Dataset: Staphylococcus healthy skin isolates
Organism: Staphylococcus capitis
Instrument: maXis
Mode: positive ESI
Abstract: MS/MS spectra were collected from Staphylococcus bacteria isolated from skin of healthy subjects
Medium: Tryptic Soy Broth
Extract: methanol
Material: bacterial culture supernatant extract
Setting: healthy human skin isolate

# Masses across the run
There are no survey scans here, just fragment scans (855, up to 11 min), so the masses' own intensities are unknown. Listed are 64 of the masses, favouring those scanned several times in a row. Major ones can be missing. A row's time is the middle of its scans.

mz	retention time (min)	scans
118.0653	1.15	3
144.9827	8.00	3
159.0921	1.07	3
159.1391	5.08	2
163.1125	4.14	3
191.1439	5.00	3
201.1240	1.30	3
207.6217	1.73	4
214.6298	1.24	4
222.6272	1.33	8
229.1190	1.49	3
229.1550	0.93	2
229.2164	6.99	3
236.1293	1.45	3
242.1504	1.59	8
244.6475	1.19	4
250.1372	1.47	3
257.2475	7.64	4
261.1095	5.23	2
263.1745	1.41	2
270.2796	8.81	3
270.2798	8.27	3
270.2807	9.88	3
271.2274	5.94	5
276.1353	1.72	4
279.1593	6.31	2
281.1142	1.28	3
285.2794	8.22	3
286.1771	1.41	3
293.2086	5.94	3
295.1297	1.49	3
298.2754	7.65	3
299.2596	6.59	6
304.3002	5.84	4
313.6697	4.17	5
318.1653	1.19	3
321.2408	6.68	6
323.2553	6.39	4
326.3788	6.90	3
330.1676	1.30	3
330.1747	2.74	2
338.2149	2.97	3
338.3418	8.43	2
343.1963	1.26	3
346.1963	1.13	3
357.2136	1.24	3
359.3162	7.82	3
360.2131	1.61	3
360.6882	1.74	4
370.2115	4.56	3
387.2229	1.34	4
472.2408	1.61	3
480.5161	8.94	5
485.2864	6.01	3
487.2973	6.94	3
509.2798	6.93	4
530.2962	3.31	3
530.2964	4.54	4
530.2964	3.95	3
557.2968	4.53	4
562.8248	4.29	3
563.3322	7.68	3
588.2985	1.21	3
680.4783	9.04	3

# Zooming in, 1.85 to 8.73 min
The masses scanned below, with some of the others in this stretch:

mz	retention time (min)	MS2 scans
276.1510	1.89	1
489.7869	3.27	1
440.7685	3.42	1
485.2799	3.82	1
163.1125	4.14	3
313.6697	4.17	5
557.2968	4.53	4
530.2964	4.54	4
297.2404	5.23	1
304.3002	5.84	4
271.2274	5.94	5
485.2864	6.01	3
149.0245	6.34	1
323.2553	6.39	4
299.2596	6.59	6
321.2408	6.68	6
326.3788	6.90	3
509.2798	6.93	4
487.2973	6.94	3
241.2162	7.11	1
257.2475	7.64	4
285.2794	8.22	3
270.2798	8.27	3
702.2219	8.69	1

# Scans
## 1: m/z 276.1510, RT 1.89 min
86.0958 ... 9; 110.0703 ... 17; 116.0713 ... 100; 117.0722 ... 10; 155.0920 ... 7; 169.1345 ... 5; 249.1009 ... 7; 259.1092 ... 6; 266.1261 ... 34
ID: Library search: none. Formula: undetermined. Fragments with one fitting formula: 116.0713 C5H10NO2+, 86.0958 C5H12N+.

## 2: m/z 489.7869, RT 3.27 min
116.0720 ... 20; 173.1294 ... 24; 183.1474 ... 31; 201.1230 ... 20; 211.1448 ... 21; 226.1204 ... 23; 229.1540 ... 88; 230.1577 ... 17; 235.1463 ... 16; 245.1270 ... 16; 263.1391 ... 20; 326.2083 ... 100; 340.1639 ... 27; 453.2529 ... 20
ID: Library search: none. Formula: undetermined. Fragments with one fitting formula: 116.0720 C5H10NO2+.

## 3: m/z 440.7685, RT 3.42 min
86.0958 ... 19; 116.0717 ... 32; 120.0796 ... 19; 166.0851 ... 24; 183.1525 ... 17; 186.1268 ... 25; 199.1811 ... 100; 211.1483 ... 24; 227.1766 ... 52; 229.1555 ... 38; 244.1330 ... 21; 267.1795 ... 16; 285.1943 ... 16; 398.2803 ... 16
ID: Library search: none. Formula: undetermined. Fragments with one fitting formula: 116.0717 C5H10NO2+, 86.0958 C5H12N+.

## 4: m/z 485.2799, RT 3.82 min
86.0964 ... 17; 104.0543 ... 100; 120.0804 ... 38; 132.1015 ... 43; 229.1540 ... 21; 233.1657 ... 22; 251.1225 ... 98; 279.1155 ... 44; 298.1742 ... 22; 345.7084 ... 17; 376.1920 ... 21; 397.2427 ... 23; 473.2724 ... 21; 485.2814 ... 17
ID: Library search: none. Formula: undetermined. Fragments with one fitting formula: 86.0964 C5H12N+.

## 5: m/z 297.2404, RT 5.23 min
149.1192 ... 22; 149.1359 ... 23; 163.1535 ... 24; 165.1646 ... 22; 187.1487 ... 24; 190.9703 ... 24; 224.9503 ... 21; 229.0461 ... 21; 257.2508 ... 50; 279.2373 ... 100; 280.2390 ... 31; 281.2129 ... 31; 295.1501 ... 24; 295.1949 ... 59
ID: The ion is C18H33O3+. This scan alone may not settle the call. Some main peaks are unassigned, so the spectrum may be mixed.

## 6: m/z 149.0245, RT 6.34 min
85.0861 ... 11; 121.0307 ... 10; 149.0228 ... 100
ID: The ion is C8H5O3+. Possibly formed in the source.

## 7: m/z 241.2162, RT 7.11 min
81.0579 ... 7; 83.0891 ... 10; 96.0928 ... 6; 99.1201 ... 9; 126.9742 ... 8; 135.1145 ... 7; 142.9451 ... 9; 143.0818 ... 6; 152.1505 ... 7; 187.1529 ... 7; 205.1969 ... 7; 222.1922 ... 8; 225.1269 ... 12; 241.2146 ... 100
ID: Tentative composition C15H29O2+.

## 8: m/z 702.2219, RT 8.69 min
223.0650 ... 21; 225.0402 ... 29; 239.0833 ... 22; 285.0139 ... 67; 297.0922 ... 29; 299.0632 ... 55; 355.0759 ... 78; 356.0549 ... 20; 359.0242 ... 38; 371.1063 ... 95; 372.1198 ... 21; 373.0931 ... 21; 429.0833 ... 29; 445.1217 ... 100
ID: Reads as siloxane background ion. This scan alone may not settle the call.

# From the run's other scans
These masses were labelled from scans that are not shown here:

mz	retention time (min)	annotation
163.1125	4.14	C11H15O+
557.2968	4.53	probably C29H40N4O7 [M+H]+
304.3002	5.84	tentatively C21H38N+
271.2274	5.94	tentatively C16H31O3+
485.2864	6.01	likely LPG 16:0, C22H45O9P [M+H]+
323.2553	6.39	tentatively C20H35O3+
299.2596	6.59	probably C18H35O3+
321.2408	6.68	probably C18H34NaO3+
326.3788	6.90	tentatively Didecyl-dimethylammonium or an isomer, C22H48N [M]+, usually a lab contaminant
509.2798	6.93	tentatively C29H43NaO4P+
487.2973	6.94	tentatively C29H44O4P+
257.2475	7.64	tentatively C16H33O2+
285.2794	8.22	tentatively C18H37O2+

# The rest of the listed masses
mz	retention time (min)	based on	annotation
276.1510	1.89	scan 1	unlabelled
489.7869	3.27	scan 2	unlabelled
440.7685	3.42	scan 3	unlabelled
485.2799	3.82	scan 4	unlabelled
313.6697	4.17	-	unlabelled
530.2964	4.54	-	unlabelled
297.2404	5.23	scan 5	probably C18H33O3+ (the spectrum may be mixed)
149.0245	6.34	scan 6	probably C8H5O3+
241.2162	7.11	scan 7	tentatively C15H29O2+
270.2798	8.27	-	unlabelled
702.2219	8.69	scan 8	probably a siloxane background ion